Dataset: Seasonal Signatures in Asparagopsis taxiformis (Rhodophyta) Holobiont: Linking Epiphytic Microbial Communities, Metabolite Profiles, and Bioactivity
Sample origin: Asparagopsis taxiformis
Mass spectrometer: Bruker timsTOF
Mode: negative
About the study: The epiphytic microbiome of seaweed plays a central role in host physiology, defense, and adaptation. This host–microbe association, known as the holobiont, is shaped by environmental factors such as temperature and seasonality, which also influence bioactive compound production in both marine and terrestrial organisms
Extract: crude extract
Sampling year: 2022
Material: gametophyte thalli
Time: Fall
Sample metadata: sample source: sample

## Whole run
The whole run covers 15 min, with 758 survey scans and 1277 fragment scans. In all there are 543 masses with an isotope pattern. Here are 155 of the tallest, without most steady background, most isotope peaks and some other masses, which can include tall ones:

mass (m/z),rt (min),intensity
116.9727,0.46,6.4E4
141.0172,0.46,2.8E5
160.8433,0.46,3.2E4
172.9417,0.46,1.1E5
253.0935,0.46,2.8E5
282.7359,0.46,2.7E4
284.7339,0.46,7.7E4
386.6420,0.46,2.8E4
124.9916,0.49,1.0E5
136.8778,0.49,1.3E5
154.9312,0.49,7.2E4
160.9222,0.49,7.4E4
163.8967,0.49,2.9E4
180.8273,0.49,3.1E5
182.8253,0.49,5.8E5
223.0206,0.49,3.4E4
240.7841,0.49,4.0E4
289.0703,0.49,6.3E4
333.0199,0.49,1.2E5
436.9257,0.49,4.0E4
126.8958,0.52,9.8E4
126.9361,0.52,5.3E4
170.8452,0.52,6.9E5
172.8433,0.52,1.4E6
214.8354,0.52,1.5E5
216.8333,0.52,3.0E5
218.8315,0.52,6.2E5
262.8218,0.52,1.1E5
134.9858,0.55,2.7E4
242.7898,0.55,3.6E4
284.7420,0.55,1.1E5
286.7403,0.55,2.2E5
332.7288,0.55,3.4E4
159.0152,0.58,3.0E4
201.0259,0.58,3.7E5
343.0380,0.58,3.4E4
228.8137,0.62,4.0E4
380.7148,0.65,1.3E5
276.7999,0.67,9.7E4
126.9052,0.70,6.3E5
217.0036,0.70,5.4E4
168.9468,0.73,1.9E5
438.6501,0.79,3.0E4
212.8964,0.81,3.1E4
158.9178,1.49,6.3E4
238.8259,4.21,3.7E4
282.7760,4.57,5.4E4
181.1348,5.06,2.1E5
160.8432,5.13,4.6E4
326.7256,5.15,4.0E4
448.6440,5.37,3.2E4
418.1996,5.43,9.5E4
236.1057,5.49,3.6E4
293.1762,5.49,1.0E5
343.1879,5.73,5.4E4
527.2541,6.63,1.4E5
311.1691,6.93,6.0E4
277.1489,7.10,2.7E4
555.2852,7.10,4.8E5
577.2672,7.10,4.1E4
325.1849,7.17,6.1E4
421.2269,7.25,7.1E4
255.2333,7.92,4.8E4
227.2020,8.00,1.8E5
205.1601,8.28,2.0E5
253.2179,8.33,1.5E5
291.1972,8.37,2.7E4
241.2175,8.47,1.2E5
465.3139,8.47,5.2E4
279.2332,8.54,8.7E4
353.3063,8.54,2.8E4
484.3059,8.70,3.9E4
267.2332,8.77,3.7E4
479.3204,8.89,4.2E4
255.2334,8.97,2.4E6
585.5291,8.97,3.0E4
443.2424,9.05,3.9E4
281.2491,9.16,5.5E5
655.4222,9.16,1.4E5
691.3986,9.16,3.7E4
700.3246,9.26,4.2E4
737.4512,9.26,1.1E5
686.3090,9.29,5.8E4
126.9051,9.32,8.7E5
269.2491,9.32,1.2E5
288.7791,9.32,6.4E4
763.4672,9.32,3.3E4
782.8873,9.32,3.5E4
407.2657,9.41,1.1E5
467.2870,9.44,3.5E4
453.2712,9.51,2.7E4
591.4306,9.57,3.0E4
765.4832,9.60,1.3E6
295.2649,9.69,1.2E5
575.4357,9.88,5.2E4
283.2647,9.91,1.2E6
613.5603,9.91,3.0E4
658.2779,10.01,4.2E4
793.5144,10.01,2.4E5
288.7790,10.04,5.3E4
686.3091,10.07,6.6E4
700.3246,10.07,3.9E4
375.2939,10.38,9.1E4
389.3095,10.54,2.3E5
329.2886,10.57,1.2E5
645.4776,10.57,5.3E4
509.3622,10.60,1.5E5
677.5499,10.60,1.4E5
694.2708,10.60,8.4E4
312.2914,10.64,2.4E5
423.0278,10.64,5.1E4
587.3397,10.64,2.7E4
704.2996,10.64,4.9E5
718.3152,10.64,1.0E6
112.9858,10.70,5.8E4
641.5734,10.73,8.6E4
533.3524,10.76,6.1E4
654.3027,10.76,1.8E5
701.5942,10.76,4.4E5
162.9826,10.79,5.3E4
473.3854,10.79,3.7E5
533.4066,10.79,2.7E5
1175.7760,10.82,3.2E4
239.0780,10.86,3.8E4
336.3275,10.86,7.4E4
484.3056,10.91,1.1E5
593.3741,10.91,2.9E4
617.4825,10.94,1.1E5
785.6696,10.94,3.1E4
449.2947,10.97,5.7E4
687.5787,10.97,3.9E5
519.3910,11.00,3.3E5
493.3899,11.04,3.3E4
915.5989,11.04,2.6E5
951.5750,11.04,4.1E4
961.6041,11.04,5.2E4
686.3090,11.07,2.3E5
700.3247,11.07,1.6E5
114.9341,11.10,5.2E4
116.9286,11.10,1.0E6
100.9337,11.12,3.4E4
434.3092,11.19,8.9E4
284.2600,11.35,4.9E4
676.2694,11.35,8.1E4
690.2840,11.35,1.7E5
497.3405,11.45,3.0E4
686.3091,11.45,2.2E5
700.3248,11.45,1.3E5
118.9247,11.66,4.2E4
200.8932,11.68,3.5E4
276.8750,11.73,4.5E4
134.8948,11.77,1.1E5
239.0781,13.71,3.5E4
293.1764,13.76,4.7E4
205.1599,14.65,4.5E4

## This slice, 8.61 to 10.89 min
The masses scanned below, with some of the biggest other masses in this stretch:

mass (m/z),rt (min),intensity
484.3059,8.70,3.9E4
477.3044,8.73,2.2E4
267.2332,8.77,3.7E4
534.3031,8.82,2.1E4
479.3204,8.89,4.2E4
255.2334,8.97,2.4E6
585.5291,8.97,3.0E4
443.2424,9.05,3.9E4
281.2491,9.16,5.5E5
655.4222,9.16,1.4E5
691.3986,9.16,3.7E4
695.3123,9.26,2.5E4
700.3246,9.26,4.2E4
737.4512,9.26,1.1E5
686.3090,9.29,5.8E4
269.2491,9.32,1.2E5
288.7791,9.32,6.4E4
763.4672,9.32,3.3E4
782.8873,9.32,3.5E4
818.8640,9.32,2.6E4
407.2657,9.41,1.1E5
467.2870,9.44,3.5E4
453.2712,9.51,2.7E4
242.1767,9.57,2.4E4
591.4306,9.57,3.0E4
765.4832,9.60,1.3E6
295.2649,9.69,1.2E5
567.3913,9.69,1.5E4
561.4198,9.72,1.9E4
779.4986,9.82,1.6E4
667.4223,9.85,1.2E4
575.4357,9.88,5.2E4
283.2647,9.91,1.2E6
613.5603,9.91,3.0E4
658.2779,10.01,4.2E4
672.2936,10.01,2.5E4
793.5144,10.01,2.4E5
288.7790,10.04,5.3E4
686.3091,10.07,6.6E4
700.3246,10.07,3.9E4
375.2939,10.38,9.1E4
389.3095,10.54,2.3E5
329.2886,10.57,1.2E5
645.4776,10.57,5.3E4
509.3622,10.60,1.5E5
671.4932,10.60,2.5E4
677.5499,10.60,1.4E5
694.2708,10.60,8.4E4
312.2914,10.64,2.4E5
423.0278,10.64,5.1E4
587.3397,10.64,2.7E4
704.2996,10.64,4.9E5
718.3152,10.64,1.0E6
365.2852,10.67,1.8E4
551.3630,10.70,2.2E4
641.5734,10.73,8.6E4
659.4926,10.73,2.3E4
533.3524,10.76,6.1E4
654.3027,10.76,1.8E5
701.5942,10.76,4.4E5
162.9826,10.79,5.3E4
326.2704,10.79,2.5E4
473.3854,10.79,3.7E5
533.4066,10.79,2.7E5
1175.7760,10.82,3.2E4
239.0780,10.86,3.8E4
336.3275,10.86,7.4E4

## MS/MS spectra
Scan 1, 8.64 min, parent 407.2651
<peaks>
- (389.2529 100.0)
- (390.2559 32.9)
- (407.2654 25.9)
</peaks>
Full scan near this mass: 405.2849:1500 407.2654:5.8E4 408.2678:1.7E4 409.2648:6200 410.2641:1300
Ion formula probably C20H39O8-. A better scan would help confirm this.

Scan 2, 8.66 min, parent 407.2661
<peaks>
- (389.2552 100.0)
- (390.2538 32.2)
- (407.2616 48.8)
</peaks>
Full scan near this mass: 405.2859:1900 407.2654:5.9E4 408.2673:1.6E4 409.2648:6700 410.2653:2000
Ion formula probably C20H39O8-. A better scan would help confirm this.
Peak assignments: 407.2616: C20H39O8- precursor; 389.2552: C20H37O7-

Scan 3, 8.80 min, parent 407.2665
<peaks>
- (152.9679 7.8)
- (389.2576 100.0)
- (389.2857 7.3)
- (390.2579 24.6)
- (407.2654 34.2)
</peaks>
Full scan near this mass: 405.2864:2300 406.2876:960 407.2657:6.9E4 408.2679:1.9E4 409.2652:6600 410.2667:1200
Ion formula probably C20H39O8-. A better scan would help confirm this.

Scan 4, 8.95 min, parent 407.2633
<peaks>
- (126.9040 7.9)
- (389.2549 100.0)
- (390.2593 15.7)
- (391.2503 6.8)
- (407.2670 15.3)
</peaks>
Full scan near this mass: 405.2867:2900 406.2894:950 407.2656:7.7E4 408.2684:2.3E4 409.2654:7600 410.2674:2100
Ion formula probably C24H39O3S-. A better scan would help confirm this.

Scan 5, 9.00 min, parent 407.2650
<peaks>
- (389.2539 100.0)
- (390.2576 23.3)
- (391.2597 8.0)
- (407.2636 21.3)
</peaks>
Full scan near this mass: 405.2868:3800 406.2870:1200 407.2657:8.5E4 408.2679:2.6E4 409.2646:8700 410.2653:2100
Ion formula probably C20H39O8-. A better scan would help confirm this.
Peak assignments: 407.2636: C20H39O8- precursor; 389.2539: C20H37O7-

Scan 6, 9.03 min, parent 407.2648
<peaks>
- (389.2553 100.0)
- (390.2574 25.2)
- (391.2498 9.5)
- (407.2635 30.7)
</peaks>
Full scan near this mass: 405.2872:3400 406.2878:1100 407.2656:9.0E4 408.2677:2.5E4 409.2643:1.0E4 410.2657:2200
Composition C20H39O8-; not identified further. A better scan would help confirm this.
Peak assignments: 407.2635: C20H39O8- precursor; 389.2553: C20H37O7-

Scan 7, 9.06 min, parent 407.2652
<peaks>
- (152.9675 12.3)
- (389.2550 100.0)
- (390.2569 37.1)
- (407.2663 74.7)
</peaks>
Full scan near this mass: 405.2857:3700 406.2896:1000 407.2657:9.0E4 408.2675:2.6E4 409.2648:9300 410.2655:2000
Composition C20H39O8-; not identified further. A better scan would help confirm this.
Peak assignments: 407.2663: C20H39O8- precursor; 389.2550: C20H37O7-

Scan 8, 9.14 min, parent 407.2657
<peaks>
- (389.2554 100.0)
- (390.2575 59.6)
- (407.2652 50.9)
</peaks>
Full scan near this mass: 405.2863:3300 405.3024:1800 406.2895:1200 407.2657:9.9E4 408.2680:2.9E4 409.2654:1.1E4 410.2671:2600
Composition C20H39O8-; not identified further. A better scan would help confirm this.
Peak assignments: 407.2652: C20H39O8- precursor; 389.2554: C20H37O7-

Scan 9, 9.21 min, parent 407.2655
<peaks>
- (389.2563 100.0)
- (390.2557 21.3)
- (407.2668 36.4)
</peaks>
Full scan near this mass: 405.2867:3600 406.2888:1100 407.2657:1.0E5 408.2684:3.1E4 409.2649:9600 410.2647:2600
Composition C20H39O8-; not identified further. A better scan would help confirm this.

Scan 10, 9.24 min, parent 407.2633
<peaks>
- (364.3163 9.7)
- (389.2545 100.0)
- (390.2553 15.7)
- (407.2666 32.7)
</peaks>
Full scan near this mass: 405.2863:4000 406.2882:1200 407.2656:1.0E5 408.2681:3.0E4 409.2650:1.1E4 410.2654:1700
Ion formula probably C20H39O8-. A better scan would help confirm this.
Peak assignments: 407.2666: C20H39O8- precursor; 389.2545: C20H37O7-

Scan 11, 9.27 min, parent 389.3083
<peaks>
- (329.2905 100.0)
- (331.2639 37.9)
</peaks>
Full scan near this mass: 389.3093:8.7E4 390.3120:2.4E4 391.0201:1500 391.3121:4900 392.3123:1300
Composition C25H41O3-; not identified further. A better scan would help confirm this. Much of the strong signal is not assigned to this ion.

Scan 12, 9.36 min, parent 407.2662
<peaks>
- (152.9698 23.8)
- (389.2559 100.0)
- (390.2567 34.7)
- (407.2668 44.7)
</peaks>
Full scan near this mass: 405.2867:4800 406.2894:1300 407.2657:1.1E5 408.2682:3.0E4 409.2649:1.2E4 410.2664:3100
Ion formula probably C20H39O8-. A better scan would help confirm this.
Peak assignments: 407.2668: C20H39O8- precursor; 389.2559: C20H37O7-

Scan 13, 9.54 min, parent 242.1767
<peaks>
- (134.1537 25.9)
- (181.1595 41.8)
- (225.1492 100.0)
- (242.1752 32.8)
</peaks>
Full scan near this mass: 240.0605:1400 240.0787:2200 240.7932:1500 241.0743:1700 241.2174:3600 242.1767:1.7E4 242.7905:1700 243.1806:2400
Composition C13H24NO3-; not identified further.
Peak assignments: 242.1752: C13H24NO3- precursor; 225.1492: C13H21O3-; 181.1595: C12H21O-
Ranked candidates for C13H25NO3 [M-H]-: Val-C8:0, CCCCCCCC(=O)NC(C(=O)O)C(C)C: 7%; 2-amino-8-oxotridecanoic acid, CCCCCC(=O)CCCCCC(N)C(=O)O: 4%; 2-amino-4-oxotridecanoic acid, CCCCCCCCCC(=O)CC(N)C(=O)O: 4%; other: 85%

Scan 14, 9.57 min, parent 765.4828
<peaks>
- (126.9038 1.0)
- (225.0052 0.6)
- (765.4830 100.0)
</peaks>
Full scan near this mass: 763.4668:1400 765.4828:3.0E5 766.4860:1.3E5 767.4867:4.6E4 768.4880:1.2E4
Ion formula probably C39H73O12S-. A better scan would help confirm this.

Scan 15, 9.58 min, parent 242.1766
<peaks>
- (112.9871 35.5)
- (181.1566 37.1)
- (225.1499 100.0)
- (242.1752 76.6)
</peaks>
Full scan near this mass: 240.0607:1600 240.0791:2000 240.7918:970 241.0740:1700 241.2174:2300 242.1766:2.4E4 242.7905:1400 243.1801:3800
C13H24NO3-; most likely C13H25NO3 as [M-H]-. No structure assigned. Likely class: Fatty Acyls.
Peak assignments: 242.1752: C13H24NO3- precursor; 225.1499: C13H21O3-
Ranked candidates for C13H25NO3 [M-H]-: 13-amino-13-oxotridecanoic acid, NC(=O)CCCCCCCCCCCC(=O)O (in silico): 18%; other: 82%

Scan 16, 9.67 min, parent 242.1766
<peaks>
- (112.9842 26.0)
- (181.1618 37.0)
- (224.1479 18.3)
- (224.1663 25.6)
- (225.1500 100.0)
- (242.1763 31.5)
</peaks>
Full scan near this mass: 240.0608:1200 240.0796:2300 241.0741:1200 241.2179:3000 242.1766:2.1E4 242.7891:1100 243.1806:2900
Composition C13H24NO3-; not identified further.
Peak assignments: 242.1763: C13H24NO3- precursor; 225.1500: C13H21O3-; 224.1663: C13H22NO2-
Ranked candidates for C13H25NO3 [M-H]-: 2-amino-4-oxotridecanoic acid, CCCCCCCCCC(=O)CC(N)C(=O)O: 24%; other: 76%

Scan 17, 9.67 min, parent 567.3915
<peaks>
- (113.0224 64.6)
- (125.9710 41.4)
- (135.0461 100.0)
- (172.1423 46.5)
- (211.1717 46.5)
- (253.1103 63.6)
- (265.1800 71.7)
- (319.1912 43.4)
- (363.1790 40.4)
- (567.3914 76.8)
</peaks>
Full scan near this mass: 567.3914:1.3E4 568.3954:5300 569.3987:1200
Ion formula probably C32H55O8-. A better scan would help confirm this.

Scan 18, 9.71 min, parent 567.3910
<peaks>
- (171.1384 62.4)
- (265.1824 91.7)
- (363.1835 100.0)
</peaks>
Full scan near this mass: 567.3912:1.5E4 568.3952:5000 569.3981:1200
Ion formula probably C32H55O8-.

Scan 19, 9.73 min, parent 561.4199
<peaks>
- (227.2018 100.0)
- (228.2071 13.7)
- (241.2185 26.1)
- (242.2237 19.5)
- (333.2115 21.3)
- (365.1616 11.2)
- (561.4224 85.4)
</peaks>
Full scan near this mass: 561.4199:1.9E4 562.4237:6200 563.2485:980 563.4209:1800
Ion formula probably C31H61O6S-.
Peak assignments: 561.4224: C31H61O6S- precursor; 333.2115: C17H33O4S-; 227.2018: C14H27O2-

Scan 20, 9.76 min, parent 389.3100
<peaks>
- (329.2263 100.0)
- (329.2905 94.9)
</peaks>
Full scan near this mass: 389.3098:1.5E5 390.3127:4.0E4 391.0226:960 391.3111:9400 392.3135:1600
Ion formula probably C22H45O3S-. This ion alone may not settle the call. Much of the strong signal is not assigned to this ion.

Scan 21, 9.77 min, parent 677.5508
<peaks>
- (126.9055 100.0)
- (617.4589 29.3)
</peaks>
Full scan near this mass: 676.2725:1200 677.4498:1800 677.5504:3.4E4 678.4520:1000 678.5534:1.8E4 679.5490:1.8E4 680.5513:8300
Reads as inorganic or metal-containing ion.

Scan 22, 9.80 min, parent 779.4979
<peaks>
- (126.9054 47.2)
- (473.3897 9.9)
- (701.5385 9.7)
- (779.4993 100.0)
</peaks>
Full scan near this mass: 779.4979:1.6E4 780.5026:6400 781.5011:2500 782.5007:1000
Ion formula probably C40H75O12S-. A better scan would help confirm this.

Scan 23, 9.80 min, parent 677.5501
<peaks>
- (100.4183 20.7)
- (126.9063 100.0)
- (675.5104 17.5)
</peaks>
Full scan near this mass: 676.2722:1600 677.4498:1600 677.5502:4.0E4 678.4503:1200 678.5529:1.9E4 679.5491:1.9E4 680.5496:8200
Reads as inorganic or metal-containing ion. A better scan would help confirm this.

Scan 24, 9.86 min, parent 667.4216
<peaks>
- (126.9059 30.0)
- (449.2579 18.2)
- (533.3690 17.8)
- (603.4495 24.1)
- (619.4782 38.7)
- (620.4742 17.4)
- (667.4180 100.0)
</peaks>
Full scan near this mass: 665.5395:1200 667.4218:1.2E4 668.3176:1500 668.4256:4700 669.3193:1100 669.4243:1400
Ion formula probably C40H59O8-. A better scan would help confirm this.

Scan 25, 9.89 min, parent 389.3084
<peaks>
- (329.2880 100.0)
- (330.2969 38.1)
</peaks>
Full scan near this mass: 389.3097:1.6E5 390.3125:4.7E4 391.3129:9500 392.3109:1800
Composition C25H41O3-; not identified further. A better scan would help confirm this.

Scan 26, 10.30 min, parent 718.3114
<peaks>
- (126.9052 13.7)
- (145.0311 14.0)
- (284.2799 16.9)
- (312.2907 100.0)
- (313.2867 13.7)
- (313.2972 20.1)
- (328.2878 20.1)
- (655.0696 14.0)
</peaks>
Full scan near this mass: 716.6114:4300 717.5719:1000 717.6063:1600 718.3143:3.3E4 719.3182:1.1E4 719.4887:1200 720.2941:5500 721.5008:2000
Ion C35H41FN9O7-; neutral C35H42FN9O7, RDBE 19; structure open.
Peak assignments: 145.0311: C6H6FO3-

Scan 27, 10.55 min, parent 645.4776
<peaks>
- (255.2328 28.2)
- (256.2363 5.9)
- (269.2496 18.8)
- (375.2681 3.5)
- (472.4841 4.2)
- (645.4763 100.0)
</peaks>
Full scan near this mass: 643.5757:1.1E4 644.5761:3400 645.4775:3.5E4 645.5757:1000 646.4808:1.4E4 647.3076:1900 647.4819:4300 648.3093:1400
Ion formula probably C36H69O7S-. A better scan would help confirm this.
Peak assignments: 645.4763: C36H69O7S- precursor; 269.2496: C17H33O2-; 255.2328: C16H31O2-

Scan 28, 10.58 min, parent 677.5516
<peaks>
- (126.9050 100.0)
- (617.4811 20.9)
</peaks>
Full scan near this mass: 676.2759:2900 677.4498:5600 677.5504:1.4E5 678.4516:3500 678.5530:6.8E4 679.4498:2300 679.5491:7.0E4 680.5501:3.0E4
Reads as inorganic or metal-containing ion. A better scan would help confirm this.

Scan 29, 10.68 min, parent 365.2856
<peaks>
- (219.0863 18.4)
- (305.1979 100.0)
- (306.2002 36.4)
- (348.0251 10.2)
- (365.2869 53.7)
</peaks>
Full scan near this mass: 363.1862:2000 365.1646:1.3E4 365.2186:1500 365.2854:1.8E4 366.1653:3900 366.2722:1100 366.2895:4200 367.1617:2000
Ion formula probably C26H37O-. This ion alone may not settle the call. Much of the strong signal is not assigned to this ion.

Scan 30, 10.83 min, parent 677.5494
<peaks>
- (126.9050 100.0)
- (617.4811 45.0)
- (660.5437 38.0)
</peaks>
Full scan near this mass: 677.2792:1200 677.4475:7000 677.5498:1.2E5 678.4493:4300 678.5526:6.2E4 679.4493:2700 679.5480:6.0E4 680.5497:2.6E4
Reads as inorganic or metal-containing ion. A better scan would help confirm this.

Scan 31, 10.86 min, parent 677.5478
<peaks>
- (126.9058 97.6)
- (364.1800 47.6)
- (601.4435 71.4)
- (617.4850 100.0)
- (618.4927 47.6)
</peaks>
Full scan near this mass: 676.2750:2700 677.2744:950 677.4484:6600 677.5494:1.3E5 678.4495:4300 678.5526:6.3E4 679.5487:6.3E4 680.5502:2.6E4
Reads as inorganic or metal-containing ion. A better scan would help confirm this.

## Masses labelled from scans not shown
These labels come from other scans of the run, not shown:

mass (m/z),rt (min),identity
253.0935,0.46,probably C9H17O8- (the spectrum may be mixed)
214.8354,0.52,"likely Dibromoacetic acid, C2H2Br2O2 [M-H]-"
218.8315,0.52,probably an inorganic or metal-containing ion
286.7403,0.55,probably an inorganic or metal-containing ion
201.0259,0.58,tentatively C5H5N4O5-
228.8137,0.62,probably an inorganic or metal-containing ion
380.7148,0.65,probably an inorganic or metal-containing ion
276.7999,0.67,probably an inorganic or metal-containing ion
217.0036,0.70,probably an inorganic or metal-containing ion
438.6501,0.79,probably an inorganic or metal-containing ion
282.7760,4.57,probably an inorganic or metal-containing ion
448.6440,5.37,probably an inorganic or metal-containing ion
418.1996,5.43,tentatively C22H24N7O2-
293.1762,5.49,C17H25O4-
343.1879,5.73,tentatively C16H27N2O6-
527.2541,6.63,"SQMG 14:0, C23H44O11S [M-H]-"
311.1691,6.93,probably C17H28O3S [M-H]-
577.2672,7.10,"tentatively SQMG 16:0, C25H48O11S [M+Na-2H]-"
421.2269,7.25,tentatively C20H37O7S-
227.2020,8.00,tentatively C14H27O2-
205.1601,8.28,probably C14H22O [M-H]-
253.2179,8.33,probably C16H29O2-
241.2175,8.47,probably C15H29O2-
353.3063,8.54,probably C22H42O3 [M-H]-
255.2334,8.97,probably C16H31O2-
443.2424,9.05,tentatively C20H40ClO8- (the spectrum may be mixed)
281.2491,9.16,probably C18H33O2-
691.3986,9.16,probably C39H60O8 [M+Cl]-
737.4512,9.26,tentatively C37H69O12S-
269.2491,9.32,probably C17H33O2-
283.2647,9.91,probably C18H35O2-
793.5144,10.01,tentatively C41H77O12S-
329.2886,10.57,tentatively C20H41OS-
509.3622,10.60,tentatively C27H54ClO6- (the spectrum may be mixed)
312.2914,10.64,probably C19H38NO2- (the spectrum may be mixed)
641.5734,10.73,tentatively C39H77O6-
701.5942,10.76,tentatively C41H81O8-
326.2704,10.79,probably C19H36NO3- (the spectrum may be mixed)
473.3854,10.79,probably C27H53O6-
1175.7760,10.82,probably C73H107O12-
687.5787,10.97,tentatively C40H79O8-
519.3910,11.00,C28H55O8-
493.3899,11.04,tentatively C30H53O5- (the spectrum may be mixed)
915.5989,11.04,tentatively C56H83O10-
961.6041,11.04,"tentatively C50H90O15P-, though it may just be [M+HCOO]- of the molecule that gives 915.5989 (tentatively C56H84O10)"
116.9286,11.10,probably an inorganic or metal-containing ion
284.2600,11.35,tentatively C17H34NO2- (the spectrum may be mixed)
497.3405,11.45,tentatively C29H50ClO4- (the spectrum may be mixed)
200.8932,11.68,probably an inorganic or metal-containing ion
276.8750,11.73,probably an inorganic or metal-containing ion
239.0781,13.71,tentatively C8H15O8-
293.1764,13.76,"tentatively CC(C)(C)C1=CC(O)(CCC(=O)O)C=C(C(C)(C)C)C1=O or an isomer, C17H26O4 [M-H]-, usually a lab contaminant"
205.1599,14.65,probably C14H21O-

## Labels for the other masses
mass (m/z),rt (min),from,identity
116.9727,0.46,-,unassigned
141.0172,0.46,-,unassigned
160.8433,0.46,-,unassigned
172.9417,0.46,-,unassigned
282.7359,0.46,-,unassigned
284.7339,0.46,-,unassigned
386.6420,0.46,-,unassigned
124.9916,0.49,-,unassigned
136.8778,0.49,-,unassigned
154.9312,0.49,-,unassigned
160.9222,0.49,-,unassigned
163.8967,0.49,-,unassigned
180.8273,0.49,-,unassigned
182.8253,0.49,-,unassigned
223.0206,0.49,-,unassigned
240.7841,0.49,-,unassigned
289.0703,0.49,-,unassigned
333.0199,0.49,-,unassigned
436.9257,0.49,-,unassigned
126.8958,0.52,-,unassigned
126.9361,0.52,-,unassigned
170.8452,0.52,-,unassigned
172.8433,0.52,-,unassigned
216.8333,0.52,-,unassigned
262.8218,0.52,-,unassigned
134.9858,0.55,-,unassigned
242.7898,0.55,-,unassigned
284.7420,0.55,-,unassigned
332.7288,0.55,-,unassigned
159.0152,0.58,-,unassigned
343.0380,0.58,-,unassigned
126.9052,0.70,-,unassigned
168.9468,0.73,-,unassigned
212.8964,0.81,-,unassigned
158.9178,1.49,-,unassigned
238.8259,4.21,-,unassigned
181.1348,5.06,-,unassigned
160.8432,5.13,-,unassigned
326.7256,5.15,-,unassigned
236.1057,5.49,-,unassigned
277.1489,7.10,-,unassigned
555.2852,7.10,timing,probably [M-H]- of the molecule that gives 577.2672 (tentatively SQMG 16:0)
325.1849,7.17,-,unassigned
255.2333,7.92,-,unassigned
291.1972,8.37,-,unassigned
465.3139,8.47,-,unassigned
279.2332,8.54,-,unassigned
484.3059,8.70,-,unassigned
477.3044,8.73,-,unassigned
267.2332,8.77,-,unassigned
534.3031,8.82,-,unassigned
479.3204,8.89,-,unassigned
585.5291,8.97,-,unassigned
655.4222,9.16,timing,probably [M-H]- of the molecule that gives 691.3986 (C39H60O8)
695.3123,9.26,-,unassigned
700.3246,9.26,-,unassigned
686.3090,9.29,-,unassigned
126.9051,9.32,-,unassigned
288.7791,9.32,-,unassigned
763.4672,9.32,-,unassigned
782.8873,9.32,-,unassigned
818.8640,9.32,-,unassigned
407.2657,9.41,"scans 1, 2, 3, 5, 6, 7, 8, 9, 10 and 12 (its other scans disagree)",tentatively C20H39O8-
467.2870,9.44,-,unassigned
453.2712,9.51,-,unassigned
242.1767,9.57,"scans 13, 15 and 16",probably C13H25NO3 [M-H]-
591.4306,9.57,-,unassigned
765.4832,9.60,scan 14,tentatively C39H73O12S-
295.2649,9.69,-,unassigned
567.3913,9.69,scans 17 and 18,tentatively C32H55O8-
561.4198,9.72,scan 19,tentatively C31H61O6S-
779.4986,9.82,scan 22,tentatively C40H75O12S-
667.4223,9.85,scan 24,tentatively C40H59O8-
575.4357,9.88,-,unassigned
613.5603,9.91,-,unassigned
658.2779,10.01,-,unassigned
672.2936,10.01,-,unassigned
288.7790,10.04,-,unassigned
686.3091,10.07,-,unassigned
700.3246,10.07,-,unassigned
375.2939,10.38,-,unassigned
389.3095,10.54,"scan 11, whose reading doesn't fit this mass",unassigned
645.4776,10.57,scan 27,tentatively C36H69O7S-
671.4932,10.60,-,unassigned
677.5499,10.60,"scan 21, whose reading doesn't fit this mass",unassigned
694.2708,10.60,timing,probably [M+Cl]- of the molecule that gives 718.3152 (C33H38FN9O5)
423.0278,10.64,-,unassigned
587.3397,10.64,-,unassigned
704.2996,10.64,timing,probably [M+HCOO]- of the molecule that gives 718.3152 (C33H38FN9O5)
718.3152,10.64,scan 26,"C35H41FN9O7-, which with 704.2996 and 694.2708 fits [M+CH3COO]- of C33H38FN9O5"
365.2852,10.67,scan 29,tentatively C26H37O- (the spectrum may be mixed)
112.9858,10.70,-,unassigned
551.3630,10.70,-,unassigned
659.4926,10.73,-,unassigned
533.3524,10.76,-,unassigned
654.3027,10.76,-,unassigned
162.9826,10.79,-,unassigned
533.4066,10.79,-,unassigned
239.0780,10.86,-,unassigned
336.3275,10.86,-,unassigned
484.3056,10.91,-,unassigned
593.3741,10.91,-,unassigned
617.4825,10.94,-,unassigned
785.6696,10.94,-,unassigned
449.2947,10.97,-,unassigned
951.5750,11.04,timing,probably [M+Cl]- of the molecule that gives 915.5989 (tentatively C56H84O10)
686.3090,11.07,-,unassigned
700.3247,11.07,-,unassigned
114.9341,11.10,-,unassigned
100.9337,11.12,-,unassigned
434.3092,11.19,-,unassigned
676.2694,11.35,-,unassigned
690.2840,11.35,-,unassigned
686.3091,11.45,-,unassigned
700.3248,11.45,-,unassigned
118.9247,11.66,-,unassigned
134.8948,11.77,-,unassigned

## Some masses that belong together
- At 7.10 min, 2 masses probably come from one molecule, tentatively SQMG 16:0 (C25H48O11S): 577.2672 [M+Na-2H]- and 555.2852 [M-H]-.
- At 9.16 min, 2 masses probably come from one molecule, C39H60O8: 691.3986 [M+Cl]- and 655.4222 [M-H]-.
- At 10.64 min, 3 masses probably come from one molecule, C33H38FN9O5: 718.3152 [M+CH3COO]-, 704.2996 [M+HCOO]- and 694.2708 [M+Cl]-.
- At 11.04 min, 2 masses probably come from one molecule, C56H84O10: 915.5989 [M-H]- and 951.5750 [M+Cl]-.